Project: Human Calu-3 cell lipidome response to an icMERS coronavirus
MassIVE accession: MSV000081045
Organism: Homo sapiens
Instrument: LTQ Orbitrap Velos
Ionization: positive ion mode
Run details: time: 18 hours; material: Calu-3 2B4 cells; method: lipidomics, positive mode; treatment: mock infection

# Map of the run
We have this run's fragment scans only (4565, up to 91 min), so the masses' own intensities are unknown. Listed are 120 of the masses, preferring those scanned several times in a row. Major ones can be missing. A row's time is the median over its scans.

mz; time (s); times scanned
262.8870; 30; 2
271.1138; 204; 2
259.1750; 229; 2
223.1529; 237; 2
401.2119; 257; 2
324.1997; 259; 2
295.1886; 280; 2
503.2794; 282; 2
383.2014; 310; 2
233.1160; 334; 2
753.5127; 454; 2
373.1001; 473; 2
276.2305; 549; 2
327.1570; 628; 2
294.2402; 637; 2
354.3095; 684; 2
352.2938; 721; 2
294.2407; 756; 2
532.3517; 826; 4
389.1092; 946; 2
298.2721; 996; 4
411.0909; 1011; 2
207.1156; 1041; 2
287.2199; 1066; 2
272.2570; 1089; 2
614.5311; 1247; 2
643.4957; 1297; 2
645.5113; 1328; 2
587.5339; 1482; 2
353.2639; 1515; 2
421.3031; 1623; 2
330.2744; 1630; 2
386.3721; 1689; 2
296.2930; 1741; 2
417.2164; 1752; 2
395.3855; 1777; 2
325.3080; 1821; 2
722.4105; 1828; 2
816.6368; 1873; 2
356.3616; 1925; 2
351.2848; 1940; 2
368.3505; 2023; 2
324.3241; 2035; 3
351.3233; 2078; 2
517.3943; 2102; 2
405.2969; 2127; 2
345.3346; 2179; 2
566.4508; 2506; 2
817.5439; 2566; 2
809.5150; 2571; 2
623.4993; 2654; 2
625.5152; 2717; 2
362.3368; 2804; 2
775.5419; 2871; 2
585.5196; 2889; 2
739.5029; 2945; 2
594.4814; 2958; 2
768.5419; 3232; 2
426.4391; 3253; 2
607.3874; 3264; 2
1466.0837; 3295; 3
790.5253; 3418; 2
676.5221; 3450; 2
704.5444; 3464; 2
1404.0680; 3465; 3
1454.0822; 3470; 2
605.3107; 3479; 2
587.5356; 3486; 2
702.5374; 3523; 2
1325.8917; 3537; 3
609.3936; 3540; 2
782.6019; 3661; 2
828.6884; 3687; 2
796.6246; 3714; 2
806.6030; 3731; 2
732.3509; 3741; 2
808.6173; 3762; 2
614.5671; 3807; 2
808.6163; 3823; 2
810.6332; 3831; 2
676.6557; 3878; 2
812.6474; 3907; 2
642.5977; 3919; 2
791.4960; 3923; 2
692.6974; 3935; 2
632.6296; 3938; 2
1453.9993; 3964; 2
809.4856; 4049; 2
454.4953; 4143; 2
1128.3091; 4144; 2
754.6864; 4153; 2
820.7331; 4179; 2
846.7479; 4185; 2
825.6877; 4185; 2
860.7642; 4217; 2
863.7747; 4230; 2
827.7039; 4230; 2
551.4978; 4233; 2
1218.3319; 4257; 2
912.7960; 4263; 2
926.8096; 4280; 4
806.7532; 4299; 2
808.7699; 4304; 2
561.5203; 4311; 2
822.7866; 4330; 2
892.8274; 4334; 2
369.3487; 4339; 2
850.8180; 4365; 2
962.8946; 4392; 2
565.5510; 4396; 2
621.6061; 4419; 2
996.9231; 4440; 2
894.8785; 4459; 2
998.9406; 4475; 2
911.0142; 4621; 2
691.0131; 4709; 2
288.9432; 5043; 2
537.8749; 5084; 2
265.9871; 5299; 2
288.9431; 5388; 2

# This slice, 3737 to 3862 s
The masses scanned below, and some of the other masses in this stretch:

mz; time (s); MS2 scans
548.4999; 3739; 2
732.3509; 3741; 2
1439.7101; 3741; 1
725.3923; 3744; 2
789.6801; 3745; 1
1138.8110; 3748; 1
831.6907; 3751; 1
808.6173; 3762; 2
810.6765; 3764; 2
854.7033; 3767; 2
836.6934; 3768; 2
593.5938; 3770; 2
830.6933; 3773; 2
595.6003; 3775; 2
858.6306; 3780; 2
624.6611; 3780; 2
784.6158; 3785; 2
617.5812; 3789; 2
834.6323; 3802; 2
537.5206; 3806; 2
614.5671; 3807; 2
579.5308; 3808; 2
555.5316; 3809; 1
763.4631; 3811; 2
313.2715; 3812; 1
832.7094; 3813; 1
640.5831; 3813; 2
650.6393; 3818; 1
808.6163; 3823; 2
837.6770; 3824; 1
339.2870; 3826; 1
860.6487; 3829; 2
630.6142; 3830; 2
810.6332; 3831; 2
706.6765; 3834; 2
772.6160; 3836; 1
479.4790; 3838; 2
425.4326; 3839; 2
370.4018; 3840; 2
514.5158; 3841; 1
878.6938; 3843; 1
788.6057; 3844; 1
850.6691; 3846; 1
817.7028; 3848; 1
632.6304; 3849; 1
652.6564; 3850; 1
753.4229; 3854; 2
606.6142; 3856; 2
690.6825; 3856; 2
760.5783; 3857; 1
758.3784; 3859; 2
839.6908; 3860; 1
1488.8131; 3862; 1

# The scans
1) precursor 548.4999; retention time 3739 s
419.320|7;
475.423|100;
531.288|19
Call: Composition C35H66NO3+; not identified further. This scan alone may not settle the call. Much of the strong signal is not assigned to this ion.

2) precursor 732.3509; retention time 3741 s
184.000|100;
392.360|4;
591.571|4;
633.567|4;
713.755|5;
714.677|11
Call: Formula candidates: C36H55NNaO13+, score 0.13.

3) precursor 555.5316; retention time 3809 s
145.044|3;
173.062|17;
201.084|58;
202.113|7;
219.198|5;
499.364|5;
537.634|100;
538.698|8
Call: Ion formula probably C35H71O4+. This scan alone may not settle the call.

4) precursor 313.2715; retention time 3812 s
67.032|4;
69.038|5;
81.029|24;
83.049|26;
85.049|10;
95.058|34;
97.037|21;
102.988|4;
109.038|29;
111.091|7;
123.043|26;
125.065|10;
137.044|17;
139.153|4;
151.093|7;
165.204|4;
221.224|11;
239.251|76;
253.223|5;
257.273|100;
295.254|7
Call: Ion formula probably C19H37O3+. This scan alone may not settle the call. Much of the strong signal is not assigned to this ion.

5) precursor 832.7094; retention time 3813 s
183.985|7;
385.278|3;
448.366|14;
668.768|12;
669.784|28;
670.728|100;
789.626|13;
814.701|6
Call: Ion formula probably C48H96NO9+. What was isolated is the M+2 isotope of that ion.

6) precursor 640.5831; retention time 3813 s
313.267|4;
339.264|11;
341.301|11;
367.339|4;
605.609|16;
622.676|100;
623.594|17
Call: Reads as inorganic or metal-containing ion. Estimated probability 0.80.

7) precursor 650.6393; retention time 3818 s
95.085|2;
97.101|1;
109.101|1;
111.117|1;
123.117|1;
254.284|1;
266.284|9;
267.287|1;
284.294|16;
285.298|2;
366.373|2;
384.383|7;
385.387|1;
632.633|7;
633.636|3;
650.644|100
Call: Composition C42H84NO3+; not identified further. Estimated probability 1.00. Class: Sphingolipids.
Assigned peaks:
650.644 C42H84NO3+ precursor
632.633 C42H82NO2+
384.383 C24H50NO2+
366.373 C24H48NO+
284.294 C18H38NO+
266.284 C18H36N+
254.284 C17H36N+
123.117 C9H15+
111.117 C8H15+
109.101 C8H13+
97.101 C7H13+
95.085 C7H11+

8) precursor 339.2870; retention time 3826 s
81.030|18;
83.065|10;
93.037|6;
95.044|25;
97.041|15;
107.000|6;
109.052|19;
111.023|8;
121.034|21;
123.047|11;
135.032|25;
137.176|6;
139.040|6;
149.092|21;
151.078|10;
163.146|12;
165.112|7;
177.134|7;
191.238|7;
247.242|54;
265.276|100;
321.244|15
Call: Ion formula probably C21H39O3+. Much of the strong signal is not assigned to this ion.

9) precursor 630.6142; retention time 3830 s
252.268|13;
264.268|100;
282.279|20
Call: A weak lead: Cer 42:2;O2, C42H81NO3, [M+H-H2O]+. Estimated probability 0.67.
Assigned peaks:
282.279 C18H36NO+
264.268 C18H34N+
252.268 C17H34N+

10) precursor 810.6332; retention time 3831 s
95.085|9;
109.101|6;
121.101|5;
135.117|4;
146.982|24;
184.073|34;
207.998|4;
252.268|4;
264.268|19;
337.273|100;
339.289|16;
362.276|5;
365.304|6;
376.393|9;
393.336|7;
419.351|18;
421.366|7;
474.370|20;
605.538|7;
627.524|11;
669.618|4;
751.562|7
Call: Ion formula probably C47H89NO7P+. Estimated probability 0.59.
Assigned peaks:
751.562 C44H80O7P+
474.370 C26H53NO4P+
421.366 C27H49O3+
419.351 C27H47O3+
393.336 C25H45O3+
376.393 C26H50N+
365.304 C23H41O3+
339.289 C21H39O3+
337.273 C21H37O3+
264.268 C18H34N+
184.073 C5H15NO4P+
135.117 C10H15+
121.101 C9H13+
109.101 C8H13+
95.085 C7H11+

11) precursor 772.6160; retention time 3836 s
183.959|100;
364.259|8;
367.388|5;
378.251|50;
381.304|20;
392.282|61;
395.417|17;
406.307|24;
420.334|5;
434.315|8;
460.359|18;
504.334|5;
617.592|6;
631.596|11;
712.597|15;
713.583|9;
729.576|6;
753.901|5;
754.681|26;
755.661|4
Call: Ion formula probably C44H87NO7P+.

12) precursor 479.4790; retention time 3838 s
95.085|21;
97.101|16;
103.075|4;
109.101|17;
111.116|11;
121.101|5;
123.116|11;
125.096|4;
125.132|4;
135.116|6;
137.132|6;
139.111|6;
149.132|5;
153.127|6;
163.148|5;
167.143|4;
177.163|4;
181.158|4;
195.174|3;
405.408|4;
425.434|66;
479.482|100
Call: Ion formula probably C32H63O2+. Estimated probability 0.58.
Assigned peaks:
479.482 C32H63O2+ precursor
425.434 C28H57O2+
405.408 C28H53O+
195.174 C13H23O+
181.158 C12H21O+
177.163 C13H21+
167.143 C11H19O+
163.148 C12H19+
153.127 C10H17O+
149.132 C11H17+
139.111 C9H15O+
137.132 C10H17+
135.116 C10H15+
125.132 C9H17+
125.096 C8H13O+
123.116 C9H15+
121.101 C9H13+
111.116 C8H15+
109.101 C8H13+
103.075 C5H11O2+
97.101 C7H13+
95.085 C7H11+

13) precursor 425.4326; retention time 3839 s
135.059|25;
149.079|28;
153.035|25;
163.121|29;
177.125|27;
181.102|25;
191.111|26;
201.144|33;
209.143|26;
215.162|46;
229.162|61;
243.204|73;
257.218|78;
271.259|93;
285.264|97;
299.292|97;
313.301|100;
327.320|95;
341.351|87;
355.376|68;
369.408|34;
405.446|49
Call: Ion formula probably C28H57O2+. Much of the strong signal is not assigned to this ion.

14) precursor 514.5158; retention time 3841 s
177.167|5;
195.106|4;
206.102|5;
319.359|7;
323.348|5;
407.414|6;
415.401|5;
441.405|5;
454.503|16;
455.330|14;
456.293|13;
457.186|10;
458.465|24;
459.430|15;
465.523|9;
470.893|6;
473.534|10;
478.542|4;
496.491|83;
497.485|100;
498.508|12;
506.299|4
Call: Ion formula probably C32H68NO3+.

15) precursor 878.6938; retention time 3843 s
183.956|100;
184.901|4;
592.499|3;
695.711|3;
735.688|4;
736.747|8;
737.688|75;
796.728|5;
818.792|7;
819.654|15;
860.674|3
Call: Ion formula probably C52H97NO7P+. Another ion of the same compound would help confirm this. Estimated probability 0.80.

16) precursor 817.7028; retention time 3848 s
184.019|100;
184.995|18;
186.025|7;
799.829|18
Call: Ion formula probably C47H96N2O6P+. What was isolated is the M+2 isotope of that ion.

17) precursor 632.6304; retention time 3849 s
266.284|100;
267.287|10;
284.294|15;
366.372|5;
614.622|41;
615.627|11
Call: Composition C42H82NO2+; not identified further. Estimated probability 1.00.
Assigned peaks:
614.622 C42H80NO+
366.372 C24H48NO+
284.294 C18H38NO+
266.284 C18H36N+

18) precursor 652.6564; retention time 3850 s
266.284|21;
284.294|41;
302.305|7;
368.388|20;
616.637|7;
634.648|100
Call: Ion C42H86NO3+, likely [M+H]+ of C42H85NO3; structure open. Estimated probability 0.99. Class: Sphingolipids.
Assigned peaks:
634.648 C42H84NO2+
616.637 C42H82NO+
368.388 C24H50NO+
302.305 C18H40NO2+
284.294 C18H38NO+
266.284 C18H36N+

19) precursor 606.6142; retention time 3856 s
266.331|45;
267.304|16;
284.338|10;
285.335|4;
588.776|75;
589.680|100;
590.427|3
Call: Composition C40H80NO2+; not identified further. This scan alone may not settle the call. Much of the strong signal is not assigned to this ion.

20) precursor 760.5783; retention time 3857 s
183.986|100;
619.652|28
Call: Ion formula probably C42H83NO8P+. This scan alone may not settle the call.

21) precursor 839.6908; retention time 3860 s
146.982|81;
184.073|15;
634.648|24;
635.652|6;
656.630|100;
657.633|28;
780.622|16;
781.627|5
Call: Ion C47H97N2NaO6P+, likely [M+Na]+ of C47H97N2O6P; structure open. Estimated probability 0.75. Class: Sphingolipids.
Assigned peaks:
780.622 C44H88NNaO6P+
634.648 C42H84NO2+
146.982 C2H5NaO4P+

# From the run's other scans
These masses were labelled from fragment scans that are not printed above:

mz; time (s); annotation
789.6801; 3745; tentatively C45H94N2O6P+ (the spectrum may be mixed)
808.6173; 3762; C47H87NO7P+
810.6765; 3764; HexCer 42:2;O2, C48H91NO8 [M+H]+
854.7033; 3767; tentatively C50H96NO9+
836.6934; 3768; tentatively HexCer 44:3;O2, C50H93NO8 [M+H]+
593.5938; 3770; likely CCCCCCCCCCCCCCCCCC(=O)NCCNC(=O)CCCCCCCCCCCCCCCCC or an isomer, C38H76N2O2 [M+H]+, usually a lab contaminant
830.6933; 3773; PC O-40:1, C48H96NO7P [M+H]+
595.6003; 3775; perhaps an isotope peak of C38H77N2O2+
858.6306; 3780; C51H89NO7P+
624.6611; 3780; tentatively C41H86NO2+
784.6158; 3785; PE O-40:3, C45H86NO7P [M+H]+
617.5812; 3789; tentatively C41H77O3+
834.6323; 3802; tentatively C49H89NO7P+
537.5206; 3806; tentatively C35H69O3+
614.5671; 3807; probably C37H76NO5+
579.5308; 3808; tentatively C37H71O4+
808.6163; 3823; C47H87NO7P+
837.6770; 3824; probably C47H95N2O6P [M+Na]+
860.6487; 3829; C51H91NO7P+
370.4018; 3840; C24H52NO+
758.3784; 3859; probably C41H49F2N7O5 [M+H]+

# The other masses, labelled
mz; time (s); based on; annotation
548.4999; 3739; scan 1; probably C35H66NO3+ (the spectrum may be mixed)
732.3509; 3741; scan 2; unknown
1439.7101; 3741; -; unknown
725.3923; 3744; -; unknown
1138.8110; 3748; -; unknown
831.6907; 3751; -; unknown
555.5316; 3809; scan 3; tentatively C35H71O4+
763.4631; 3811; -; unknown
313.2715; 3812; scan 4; tentatively C19H37O3+ (the spectrum may be mixed)
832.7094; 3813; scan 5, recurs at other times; perhaps an isotope peak of C48H96NO9+ (perhaps background, or a peak's tail)
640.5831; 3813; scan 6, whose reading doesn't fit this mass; unknown
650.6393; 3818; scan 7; C42H84NO3+
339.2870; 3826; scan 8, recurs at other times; tentatively C21H39O3+ (the spectrum may be mixed) (perhaps background, or a peak's tail)
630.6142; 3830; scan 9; tentatively Cer 42:2;O2, C42H81NO3 [M+H-H2O]+
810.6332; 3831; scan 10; tentatively C47H89NO7P+
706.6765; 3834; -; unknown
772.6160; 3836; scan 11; tentatively C44H87NO7P+
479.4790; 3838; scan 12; tentatively C32H63O2+
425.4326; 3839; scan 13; tentatively C28H57O2+ (the spectrum may be mixed)
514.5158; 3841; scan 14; tentatively C32H68NO3+
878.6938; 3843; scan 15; tentatively C52H97NO7P+
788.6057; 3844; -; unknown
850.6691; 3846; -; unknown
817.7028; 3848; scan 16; perhaps an isotope peak of C47H96N2O6P+
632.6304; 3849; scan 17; C42H82NO2+
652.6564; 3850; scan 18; probably C42H85NO3 [M+H]+
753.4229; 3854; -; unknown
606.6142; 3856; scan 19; probably C40H80NO2+ (the spectrum may be mixed)
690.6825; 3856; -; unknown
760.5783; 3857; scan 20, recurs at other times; tentatively C42H83NO8P+ (perhaps background, or a peak's tail)
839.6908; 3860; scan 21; probably C47H97N2O6P [M+Na]+
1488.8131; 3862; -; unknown